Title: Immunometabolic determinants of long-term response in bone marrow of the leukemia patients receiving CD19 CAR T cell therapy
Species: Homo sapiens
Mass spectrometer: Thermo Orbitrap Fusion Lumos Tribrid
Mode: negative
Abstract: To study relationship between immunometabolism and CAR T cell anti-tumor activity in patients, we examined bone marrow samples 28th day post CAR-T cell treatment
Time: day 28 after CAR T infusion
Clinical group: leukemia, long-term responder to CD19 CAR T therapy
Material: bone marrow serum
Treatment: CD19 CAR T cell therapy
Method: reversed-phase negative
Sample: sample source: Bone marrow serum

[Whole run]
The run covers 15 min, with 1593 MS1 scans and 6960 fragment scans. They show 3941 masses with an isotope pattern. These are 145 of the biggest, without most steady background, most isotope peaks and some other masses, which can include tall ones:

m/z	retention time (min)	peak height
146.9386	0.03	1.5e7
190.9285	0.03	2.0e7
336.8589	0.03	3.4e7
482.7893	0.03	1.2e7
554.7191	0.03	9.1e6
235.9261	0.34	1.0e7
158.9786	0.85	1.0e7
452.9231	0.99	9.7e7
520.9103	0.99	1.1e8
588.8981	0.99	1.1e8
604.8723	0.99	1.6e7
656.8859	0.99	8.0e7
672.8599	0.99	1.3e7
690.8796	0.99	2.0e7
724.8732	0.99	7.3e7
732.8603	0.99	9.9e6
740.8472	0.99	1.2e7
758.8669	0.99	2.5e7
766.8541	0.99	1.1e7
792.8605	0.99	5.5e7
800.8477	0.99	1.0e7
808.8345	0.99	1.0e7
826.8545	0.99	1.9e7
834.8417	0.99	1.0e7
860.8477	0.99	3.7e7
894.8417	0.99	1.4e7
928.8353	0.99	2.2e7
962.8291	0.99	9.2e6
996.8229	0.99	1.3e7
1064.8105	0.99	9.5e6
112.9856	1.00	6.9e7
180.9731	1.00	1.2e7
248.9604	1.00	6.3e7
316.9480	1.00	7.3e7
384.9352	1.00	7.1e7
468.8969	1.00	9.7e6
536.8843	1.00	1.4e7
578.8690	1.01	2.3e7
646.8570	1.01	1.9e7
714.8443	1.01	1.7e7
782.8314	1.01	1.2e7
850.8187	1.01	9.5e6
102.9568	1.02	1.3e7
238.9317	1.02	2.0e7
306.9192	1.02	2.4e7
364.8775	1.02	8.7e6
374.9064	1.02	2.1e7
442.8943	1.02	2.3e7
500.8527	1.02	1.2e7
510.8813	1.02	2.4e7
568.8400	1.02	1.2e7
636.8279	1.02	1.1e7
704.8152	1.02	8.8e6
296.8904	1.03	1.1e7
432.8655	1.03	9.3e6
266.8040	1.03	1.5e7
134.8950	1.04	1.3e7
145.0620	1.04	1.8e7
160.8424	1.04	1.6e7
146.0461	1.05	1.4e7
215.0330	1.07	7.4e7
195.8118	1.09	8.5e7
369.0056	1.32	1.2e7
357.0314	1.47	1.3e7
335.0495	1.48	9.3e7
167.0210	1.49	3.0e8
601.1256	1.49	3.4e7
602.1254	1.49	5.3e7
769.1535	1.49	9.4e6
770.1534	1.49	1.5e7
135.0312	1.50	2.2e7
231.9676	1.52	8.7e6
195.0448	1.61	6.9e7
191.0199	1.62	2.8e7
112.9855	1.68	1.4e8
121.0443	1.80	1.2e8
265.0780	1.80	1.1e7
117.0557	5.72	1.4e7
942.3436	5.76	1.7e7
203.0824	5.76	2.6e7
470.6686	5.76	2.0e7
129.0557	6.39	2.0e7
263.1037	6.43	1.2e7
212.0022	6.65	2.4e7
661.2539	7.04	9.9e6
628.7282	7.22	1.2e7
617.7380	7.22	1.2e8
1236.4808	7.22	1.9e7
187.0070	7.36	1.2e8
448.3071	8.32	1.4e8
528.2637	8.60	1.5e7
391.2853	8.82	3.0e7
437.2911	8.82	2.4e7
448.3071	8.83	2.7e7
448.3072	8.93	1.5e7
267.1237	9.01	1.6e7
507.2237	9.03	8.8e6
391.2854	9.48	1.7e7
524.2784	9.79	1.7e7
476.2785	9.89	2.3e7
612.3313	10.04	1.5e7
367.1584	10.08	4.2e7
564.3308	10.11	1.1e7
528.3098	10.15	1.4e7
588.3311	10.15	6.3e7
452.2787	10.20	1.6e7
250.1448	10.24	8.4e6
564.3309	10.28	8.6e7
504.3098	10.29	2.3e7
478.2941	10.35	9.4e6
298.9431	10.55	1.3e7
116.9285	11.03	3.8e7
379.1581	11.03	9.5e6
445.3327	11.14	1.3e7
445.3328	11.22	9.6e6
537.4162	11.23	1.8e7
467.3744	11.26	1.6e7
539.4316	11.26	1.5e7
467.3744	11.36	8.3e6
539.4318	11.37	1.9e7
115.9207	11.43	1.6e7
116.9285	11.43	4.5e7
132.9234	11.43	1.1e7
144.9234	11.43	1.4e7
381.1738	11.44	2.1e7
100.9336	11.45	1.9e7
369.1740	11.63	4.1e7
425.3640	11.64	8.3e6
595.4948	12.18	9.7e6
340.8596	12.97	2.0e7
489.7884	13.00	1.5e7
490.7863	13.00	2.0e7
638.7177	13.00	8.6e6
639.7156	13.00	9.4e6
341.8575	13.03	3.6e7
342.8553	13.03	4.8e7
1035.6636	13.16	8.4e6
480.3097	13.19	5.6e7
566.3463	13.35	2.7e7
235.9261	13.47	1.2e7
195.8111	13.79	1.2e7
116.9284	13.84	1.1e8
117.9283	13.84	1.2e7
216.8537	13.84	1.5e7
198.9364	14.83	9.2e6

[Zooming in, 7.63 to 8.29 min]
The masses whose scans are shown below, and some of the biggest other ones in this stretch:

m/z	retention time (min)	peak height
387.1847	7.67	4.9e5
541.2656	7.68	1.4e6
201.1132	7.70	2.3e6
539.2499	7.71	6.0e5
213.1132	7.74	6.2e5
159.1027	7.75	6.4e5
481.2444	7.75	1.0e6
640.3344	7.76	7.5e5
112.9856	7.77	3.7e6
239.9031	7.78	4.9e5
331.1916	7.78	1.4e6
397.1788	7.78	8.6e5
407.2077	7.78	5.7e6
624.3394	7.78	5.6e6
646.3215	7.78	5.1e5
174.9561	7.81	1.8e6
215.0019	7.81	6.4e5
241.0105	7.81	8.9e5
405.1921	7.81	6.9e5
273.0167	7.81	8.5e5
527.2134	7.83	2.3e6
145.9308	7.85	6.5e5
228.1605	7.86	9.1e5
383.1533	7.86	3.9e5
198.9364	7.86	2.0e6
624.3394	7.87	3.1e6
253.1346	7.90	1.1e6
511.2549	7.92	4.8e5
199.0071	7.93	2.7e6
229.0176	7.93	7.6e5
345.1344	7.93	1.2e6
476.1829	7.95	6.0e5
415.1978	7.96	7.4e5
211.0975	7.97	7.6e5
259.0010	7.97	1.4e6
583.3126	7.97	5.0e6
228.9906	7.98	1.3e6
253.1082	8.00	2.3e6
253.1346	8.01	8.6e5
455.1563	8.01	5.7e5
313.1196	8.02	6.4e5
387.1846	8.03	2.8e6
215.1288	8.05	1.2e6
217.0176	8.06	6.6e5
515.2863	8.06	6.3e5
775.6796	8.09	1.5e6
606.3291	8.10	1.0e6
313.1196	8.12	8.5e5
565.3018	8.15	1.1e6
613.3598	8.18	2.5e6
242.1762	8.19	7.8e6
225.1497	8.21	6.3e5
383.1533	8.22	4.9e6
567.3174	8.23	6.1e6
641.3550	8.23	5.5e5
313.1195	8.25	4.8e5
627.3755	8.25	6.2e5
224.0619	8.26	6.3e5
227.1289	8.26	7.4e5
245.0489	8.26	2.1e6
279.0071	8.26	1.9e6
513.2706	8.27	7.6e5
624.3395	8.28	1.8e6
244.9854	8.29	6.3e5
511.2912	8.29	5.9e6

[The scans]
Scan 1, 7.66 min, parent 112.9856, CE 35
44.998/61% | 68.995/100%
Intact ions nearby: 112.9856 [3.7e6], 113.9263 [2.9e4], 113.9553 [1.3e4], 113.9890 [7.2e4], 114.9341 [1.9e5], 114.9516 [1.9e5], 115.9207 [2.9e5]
Ion formula C2F3O2-; adduct and structure open. Possibly formed in the source. Confidence 0.98.

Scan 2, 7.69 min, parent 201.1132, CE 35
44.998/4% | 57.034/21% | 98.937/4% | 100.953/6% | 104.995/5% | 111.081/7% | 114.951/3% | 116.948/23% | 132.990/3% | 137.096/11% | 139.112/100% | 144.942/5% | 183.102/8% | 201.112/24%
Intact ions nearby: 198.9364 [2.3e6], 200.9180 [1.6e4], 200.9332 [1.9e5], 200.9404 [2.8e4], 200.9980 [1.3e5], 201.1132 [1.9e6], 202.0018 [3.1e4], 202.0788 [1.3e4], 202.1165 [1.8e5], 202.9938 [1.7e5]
Ion C10H17O4-, likely [M-H]- of C10H18O4; structure open. Confidence 0.98.

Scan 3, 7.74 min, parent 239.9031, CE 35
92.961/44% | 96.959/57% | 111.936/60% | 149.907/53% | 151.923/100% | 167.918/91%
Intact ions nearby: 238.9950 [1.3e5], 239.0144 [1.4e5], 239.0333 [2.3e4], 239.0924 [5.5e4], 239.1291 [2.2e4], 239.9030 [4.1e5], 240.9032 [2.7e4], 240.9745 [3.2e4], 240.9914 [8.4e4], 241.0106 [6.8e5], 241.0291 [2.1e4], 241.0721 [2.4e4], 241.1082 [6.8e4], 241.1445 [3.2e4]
Reads as inorganic or metal-containing ion. Confidence 0.80.

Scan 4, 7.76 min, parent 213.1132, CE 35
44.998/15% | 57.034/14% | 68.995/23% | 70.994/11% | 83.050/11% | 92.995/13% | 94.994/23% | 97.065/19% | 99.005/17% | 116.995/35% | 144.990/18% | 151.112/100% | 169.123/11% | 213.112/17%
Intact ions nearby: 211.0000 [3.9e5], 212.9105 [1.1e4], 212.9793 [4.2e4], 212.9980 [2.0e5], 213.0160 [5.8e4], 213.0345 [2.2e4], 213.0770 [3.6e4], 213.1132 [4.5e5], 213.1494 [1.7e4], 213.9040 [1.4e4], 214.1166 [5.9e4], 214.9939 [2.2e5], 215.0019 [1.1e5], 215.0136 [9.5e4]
Ion C11H17O4-, likely [M-H]- of C11H18O4; structure open. Confidence 0.99.

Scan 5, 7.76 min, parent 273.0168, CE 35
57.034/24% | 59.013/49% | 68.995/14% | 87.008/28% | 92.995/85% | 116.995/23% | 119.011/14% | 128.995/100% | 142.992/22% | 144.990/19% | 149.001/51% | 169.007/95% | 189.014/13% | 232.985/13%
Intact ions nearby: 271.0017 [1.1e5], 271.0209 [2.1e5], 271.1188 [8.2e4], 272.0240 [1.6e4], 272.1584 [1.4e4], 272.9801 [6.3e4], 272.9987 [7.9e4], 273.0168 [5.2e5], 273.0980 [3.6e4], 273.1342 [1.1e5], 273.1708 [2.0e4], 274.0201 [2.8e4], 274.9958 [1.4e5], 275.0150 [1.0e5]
No formula scored well. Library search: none.

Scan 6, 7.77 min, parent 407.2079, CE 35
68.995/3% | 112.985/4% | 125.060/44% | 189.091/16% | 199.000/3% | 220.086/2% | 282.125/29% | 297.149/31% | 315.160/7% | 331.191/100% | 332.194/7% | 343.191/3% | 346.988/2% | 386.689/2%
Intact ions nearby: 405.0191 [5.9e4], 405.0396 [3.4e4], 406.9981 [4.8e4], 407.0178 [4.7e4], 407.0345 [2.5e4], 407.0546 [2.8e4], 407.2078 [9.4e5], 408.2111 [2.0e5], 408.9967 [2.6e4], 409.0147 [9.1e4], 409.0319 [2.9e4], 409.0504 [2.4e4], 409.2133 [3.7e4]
[M+HCOO]-, C21H30O5, CC12CCC(=O)C=C1CCC1C2C(O)CC2(C)C1CCC2(O)C(=O)CO, Hydrocortisone [level 2]

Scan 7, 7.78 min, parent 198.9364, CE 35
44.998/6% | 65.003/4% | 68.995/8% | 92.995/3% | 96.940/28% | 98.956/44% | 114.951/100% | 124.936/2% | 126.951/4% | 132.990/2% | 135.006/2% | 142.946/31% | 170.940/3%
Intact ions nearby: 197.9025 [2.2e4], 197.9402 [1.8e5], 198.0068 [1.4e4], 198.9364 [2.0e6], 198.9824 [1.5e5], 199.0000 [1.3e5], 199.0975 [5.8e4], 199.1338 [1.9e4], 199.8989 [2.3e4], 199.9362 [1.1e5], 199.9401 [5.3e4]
Reads as inorganic or metal-containing ion. Confidence 0.80.

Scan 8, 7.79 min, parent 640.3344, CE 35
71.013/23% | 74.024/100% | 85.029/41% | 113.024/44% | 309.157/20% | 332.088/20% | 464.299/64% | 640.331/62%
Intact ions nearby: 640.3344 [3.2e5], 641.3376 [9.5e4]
Mass differences fit C6H8O6 to 464.299. [M-H]- of C32H51NO12; a weak lead is CC(CCC(=O)NCC(=O)O)C1CCC2C3C(O)CC4CC(OC5OC(C(=O)O)C(O)C(O)C5O)CCC4(C)C3CC(O)C12C or something close to it. Confidence 0.51.
Ranked candidates for C32H51NO12 [M-H]-:
CC(CCC(=O)NCC(=O)O)C1CCC2C3C(O)CC4CC(OC5OC(C(=O)O)C(O)C(O)C5O)CCC4(C)C3CC(O)C12C (13%)
CC(CCC(=O)NCC(=O)O)C1CCC2C3C(OC4OC(C(=O)O)C(O)C(O)C4O)C(O)C4CC(O)CCC4(C)C3CCC12C (in silico) (6%)
CC(CCC(=O)NCC(=O)O)C1CCC2C3CCC4CC(OC5OC(C(=O)O)C(O)C(O)C5O)CC(O)C4(C)C3CC(O)C12C (4%)
CC(CCC(=O)NCC(=O)O)C1CCC2C3C(O)C(OC4OC(C(=O)O)C(O)C(O)C4O)C4CC(O)CCC4(C)C3CCC12C (in silico) (3%)
other (74%)

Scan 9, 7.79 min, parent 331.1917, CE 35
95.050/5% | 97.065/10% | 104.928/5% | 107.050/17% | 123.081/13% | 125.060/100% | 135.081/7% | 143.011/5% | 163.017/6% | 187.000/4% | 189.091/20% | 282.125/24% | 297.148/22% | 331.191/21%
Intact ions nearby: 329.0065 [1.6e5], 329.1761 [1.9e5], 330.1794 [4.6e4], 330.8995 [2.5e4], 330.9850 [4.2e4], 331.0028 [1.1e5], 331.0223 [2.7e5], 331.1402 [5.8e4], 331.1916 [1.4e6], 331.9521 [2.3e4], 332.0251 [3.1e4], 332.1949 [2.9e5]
Ion formula C20H27O4-; adduct and structure open. Confidence 0.99.

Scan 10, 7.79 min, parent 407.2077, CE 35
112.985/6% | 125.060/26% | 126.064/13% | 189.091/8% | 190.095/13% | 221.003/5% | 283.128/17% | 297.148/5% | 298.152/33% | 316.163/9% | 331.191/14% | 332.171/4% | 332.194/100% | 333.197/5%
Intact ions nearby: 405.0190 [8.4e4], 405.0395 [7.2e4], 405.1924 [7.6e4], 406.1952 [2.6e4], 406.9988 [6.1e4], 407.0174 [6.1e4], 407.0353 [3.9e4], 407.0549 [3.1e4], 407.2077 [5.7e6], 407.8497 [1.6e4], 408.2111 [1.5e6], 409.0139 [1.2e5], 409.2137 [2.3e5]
Ion formula C22H31O7-; adduct and structure open. Much of the strong signal is not assigned to this ion.

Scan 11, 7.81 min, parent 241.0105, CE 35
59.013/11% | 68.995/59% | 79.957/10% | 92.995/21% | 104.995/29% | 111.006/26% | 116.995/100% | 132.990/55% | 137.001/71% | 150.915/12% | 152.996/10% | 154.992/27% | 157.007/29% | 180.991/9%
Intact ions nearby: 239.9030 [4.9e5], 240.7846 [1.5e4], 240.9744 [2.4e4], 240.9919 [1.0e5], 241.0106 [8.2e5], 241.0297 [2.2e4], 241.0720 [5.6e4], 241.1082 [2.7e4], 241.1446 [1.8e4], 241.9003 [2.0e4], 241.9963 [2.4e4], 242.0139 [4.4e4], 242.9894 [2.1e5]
Ion formula C6H4F7O2-; adduct and structure open. Confidence 1.00.

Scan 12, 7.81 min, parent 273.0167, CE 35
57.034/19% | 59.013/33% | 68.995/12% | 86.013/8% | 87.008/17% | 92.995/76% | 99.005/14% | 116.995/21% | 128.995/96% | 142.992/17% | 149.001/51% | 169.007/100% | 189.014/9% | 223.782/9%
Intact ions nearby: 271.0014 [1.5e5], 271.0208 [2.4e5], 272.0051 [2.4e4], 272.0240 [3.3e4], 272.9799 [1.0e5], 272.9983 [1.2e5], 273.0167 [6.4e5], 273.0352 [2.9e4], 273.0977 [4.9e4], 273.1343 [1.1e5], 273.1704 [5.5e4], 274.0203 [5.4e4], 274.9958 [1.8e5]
No formula scored well. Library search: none.

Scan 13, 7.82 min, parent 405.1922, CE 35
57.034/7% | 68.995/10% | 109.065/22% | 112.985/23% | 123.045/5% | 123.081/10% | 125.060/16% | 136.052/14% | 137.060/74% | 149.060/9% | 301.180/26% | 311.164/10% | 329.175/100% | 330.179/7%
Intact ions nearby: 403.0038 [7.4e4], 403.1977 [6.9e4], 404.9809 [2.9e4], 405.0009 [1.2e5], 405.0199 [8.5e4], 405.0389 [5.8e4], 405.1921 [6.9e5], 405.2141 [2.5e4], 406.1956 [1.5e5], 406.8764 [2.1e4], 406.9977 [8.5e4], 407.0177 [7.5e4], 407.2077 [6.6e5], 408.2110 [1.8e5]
C21H28O5, [M+HCOO]-: Cortisone or an isomer (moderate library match). CC12CCC(=O)C=C1CCC1C2C(=O)CC2(C)C1CCC2(O)C(=O)CO

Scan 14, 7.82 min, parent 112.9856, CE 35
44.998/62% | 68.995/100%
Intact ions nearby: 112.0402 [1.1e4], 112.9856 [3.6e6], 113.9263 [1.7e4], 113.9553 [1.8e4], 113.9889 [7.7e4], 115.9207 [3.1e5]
Mass differences fit CO2 to 68.995. Likely Trifluoroacetic acid, O=C(O)C(F)(F)F (C2HF3O2, [M-H]-). Confidence 0.81.
Ranked candidates for C2HF3O2 [M-H]-:
Trifluoroacetic acid, O=C(O)C(F)(F)F (81%)
other (19%)

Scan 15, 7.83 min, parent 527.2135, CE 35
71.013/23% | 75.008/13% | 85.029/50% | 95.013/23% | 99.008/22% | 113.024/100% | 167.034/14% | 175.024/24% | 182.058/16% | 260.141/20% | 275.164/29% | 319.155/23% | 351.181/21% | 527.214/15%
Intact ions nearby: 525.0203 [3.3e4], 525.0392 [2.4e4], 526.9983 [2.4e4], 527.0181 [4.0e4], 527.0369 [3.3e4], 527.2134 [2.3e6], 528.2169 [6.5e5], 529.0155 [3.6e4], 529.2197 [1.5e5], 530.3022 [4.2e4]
Ion formula C25H35O12-; adduct and structure open. Confidence 0.99.

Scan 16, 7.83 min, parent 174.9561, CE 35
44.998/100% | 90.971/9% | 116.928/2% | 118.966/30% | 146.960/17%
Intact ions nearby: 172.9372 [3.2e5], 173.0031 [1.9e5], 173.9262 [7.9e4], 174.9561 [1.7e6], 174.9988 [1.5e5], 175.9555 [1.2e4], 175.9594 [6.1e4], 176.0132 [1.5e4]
Reads as inorganic or metal-containing ion. Confidence 0.80.

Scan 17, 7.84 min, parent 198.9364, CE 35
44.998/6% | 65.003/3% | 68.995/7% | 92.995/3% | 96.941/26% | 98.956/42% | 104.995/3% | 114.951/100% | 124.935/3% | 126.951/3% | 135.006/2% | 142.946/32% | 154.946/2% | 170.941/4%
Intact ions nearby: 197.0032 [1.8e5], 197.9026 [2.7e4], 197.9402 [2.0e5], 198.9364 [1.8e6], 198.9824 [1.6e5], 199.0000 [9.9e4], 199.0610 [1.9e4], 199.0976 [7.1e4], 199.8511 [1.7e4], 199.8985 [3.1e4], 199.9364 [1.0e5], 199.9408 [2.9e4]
Reads as inorganic or metal-containing ion. Confidence 0.80.

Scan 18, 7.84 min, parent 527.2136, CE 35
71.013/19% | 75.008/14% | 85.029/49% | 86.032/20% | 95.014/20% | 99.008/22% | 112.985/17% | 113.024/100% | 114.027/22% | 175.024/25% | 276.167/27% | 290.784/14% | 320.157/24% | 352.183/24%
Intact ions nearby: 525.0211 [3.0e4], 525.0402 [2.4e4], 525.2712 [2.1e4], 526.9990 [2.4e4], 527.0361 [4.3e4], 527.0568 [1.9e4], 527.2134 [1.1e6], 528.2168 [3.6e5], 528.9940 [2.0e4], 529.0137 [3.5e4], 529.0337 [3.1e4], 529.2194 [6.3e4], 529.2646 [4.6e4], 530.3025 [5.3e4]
Ion C25H35O12-, likely [M-H]- of C25H36O12; structure open. Confidence 0.75.

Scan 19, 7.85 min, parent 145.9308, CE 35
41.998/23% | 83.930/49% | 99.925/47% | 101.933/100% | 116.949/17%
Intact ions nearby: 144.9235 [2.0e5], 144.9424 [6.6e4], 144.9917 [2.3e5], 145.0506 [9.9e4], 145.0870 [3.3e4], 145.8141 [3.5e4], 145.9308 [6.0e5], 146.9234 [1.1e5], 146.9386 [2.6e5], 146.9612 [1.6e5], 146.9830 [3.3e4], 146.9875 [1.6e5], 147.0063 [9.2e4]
Reads as inorganic or metal-containing ion. Confidence 0.65.

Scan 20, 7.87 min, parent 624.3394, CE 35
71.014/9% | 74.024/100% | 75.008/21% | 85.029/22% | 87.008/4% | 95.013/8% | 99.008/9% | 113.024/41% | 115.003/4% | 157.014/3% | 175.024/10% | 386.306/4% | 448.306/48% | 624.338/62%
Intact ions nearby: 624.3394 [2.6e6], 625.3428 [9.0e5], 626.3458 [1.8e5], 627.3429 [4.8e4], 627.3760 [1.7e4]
Ion C32H50NO11-, likely [M-H]- of C32H51NO11; structure open. Confidence 0.99.
Ranked candidates for C32H51NO11 [M-H]-:
Glycochenodeoxycholic acid 3-glucuronide, CC(CCC(=O)NCC(=O)O)C1CCC2C3C(O)CC4CC(OC5OC(C(=O)O)C(O)C(O)C5O)CCC4(C)C3CCC12C (18%)
CC(CCC(=O)NCC(=O)O)C1CCC2C3CCC4CC(OC5OC(C(=O)O)C(O)C(O)C5O)CCC4(C)C3CC(O)C12C (in silico) (4%)
other (78%)

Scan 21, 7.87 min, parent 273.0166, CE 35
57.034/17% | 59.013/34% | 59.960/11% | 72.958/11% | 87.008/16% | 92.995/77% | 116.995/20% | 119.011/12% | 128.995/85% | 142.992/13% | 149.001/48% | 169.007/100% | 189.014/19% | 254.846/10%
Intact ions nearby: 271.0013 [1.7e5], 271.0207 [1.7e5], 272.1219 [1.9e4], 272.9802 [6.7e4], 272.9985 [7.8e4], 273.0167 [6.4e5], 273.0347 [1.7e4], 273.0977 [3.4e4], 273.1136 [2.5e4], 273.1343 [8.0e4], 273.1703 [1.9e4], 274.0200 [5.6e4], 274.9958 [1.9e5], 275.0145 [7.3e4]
No formula scored well. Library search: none.

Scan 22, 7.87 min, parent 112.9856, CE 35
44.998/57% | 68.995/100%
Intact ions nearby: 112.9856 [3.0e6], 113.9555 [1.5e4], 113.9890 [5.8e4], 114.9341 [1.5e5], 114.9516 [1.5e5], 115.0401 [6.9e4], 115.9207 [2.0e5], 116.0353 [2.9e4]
Mass differences fit CO2 to 68.995. Likely Trifluoroacetic acid, O=C(O)C(F)(F)F (C2HF3O2, [M-H]-). Confidence 0.81. Likely class: Carboxylic acids and derivatives.
Ranked candidates for C2HF3O2 [M-H]-:
Trifluoroacetic acid, O=C(O)C(F)(F)F (81%)
other (19%)

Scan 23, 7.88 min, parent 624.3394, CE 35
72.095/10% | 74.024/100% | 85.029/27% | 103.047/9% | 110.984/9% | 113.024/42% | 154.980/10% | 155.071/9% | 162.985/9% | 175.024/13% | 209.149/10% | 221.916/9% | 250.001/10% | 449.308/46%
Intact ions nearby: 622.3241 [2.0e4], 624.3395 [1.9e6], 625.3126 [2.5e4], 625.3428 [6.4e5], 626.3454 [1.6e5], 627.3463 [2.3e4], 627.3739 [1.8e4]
Ion C32H50NO11-, likely [M-H]- of C32H51NO11; structure open. Confidence 0.92.
Ranked candidates for C32H51NO11 [M-H]-:
Glycochenodeoxycholic acid 3-glucuronide, CC(CCC(=O)NCC(=O)O)C1CCC2C3C(O)CC4CC(OC5OC(C(=O)O)C(O)C(O)C5O)CCC4(C)C3CCC12C (18%)
CC(CCC(=O)NCC(=O)O)C1CCC2C3CCC4CC(OC5OC(C(=O)O)C(O)C(O)C5O)CCC4(C)C3CC(O)C12C (in silico) (3%)
other (79%)

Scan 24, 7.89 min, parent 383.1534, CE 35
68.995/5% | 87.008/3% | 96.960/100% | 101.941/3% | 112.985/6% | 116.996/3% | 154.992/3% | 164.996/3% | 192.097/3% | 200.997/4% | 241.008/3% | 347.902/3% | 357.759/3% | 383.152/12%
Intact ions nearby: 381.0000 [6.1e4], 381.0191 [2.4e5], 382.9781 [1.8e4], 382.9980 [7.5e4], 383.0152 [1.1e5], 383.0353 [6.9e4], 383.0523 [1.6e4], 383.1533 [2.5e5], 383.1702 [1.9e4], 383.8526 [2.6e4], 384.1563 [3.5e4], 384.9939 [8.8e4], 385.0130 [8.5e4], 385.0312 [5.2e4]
Tentatively 3beta-sulfooxy-16alpha-hydroxy-androst-5-en-17-one, CC12CCC3C(CC=C4CC(OS(=O)(=O)O)CCC43C)C1CC(O)C2=O (C19H28O6S, [M-H]-). A better scan would help confirm this. Confidence 0.50. The spectrum may be mixed.
Ranked candidates for C19H28O6S [M-H]-:
3beta-sulfooxy-16alpha-hydroxy-androst-5-en-17-one, CC12CCC3C(CC=C4CC(OS(=O)(=O)O)CCC43C)C1CC(O)C2=O (50%)
other (50%)

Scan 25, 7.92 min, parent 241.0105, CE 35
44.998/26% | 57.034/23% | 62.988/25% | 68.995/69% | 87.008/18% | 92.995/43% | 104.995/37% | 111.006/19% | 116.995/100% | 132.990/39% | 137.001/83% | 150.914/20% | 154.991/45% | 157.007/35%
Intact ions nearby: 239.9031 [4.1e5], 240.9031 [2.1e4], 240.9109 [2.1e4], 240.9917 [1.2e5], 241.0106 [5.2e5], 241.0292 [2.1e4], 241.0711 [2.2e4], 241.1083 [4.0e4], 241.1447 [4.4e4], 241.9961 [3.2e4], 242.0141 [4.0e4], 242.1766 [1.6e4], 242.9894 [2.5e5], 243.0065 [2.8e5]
Ion formula C6H4F7O2-; adduct and structure open. Confidence 1.00.

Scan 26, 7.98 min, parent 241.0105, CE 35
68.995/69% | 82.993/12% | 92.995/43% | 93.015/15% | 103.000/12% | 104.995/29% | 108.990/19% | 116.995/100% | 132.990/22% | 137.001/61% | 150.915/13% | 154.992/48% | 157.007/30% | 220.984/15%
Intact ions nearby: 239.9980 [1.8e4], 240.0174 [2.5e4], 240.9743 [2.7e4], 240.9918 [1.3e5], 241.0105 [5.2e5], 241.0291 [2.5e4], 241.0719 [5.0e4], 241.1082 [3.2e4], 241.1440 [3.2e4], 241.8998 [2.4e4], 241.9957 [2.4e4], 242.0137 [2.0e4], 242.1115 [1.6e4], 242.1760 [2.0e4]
Ion formula C6H4F7O2-; adduct and structure open. Confidence 1.00.

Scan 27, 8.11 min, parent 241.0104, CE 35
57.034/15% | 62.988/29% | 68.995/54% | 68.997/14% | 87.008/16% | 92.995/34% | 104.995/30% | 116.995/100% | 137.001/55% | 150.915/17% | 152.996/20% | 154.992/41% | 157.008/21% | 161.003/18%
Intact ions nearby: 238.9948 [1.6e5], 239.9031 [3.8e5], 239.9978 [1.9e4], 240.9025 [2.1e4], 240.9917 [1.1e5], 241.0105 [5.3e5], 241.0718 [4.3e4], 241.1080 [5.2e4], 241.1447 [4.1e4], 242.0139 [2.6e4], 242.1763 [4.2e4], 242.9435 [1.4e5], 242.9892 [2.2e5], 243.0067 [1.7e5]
Ion formula C6H4F7O2-; adduct and structure open. Confidence 1.00.

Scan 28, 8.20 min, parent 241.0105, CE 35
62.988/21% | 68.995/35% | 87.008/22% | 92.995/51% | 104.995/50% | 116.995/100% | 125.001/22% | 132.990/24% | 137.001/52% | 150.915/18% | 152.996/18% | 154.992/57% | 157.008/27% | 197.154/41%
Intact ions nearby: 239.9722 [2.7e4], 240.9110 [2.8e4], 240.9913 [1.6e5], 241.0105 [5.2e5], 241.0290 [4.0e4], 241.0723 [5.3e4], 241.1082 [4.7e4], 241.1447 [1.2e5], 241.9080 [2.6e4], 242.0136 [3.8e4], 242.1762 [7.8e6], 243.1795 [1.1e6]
Ion formula C6H4F7O2-; adduct and structure open. Confidence 1.00.

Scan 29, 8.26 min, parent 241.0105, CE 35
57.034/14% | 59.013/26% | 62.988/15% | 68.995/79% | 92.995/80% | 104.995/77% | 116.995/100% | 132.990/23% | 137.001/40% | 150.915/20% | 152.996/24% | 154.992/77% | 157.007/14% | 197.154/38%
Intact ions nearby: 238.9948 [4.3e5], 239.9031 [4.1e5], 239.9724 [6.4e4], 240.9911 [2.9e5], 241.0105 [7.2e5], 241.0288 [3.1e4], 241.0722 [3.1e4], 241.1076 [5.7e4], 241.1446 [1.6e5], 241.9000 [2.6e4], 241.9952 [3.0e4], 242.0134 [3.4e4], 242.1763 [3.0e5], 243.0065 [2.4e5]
Ion formula C6H4F7O2-; adduct and structure open. Confidence 0.99.

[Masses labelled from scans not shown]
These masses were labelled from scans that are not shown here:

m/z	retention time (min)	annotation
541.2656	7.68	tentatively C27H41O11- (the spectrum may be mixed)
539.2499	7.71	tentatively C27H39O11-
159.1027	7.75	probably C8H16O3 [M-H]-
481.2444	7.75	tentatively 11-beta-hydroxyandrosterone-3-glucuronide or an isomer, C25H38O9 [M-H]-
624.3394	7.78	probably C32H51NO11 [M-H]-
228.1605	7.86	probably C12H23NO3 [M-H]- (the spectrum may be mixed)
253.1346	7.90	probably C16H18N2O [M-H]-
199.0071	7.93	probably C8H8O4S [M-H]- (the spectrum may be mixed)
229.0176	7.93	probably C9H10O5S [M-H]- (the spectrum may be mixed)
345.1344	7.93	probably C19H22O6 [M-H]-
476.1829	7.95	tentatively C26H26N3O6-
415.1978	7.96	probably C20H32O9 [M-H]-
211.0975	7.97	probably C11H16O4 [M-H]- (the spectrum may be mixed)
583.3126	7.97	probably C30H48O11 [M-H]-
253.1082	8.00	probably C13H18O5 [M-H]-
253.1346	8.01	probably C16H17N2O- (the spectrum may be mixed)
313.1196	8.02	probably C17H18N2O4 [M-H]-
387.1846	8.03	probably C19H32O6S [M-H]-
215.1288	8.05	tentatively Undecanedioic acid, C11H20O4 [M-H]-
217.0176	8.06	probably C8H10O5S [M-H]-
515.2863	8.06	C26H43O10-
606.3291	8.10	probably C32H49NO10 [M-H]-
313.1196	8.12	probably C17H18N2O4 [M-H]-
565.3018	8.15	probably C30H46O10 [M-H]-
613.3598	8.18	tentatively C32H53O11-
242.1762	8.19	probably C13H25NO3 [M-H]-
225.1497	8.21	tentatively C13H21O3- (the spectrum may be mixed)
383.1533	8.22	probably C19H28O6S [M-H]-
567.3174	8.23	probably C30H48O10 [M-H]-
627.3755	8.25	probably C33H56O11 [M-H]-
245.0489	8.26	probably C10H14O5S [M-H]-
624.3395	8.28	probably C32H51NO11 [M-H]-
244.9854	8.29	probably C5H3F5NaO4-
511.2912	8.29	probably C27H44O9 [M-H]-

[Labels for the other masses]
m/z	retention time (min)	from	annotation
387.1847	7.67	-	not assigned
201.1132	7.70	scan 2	probably C10H18O4 [M-H]-
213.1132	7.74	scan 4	probably C11H18O4 [M-H]-
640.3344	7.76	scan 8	tentatively CC(CCC(=O)NCC(=O)O)C1CCC2C3C(O)CC4CC(OC5OC(C(=O)O)C(O)C(O)C5O)CCC4(C)C3CC(O)C12C or an isomer, C32H51NO12 [M-H]-
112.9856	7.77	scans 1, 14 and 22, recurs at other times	likely Trifluoroacetic acid, C2HF3O2 [M-H]-, usually a lab contaminant (perhaps background, or a peak's tail)
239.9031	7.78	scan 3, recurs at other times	probably an inorganic or metal-containing ion (perhaps background, or a peak's tail)
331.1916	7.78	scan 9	C20H27O4-
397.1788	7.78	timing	probably [M+Cl]- of the molecule that gives 407.2077 (putatively Hydrocortisone)
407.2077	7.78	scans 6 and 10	putatively Hydrocortisone, C21H30O5 [M+HCOO]-
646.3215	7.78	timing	probably [M+Na-2H]- of the molecule that gives 624.3394 (C32H51NO11)
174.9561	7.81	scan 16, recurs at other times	probably an inorganic or metal-containing ion (perhaps background, or a peak's tail)
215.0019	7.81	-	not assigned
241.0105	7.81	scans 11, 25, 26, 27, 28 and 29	C6H4F7O2-
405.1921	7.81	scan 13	tentatively Cortisone or an isomer, C21H28O5 [M+HCOO]-
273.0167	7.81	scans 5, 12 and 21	not assigned
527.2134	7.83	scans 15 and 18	probably C25H36O12 [M-H]-
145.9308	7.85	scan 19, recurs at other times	probably an inorganic or metal-containing ion (perhaps background, or a peak's tail)
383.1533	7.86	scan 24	tentatively 3beta-sulfooxy-16alpha-hydroxy-androst-5-en-17-one, C19H28O6S [M-H]- (the spectrum may be mixed)
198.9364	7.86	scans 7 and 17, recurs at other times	probably an inorganic or metal-containing ion (perhaps background, or a peak's tail)
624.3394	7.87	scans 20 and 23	probably C32H51NO11 [M-H]-
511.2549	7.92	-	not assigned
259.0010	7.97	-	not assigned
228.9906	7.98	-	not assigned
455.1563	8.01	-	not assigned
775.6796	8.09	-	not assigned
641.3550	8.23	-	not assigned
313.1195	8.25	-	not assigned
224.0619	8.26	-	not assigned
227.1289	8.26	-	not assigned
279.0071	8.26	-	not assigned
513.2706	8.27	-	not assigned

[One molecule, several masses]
- At 7.78 min, 2 masses probably come from one molecule, putatively Hydrocortisone (C21H30O5): 407.2077 [M+HCOO]- and 397.1788 [M+Cl]-.
- At 7.78 min, 2 masses probably come from one molecule, C32H51NO11: 624.3394 [M-H]- and 646.3215 [M+Na-2H]-.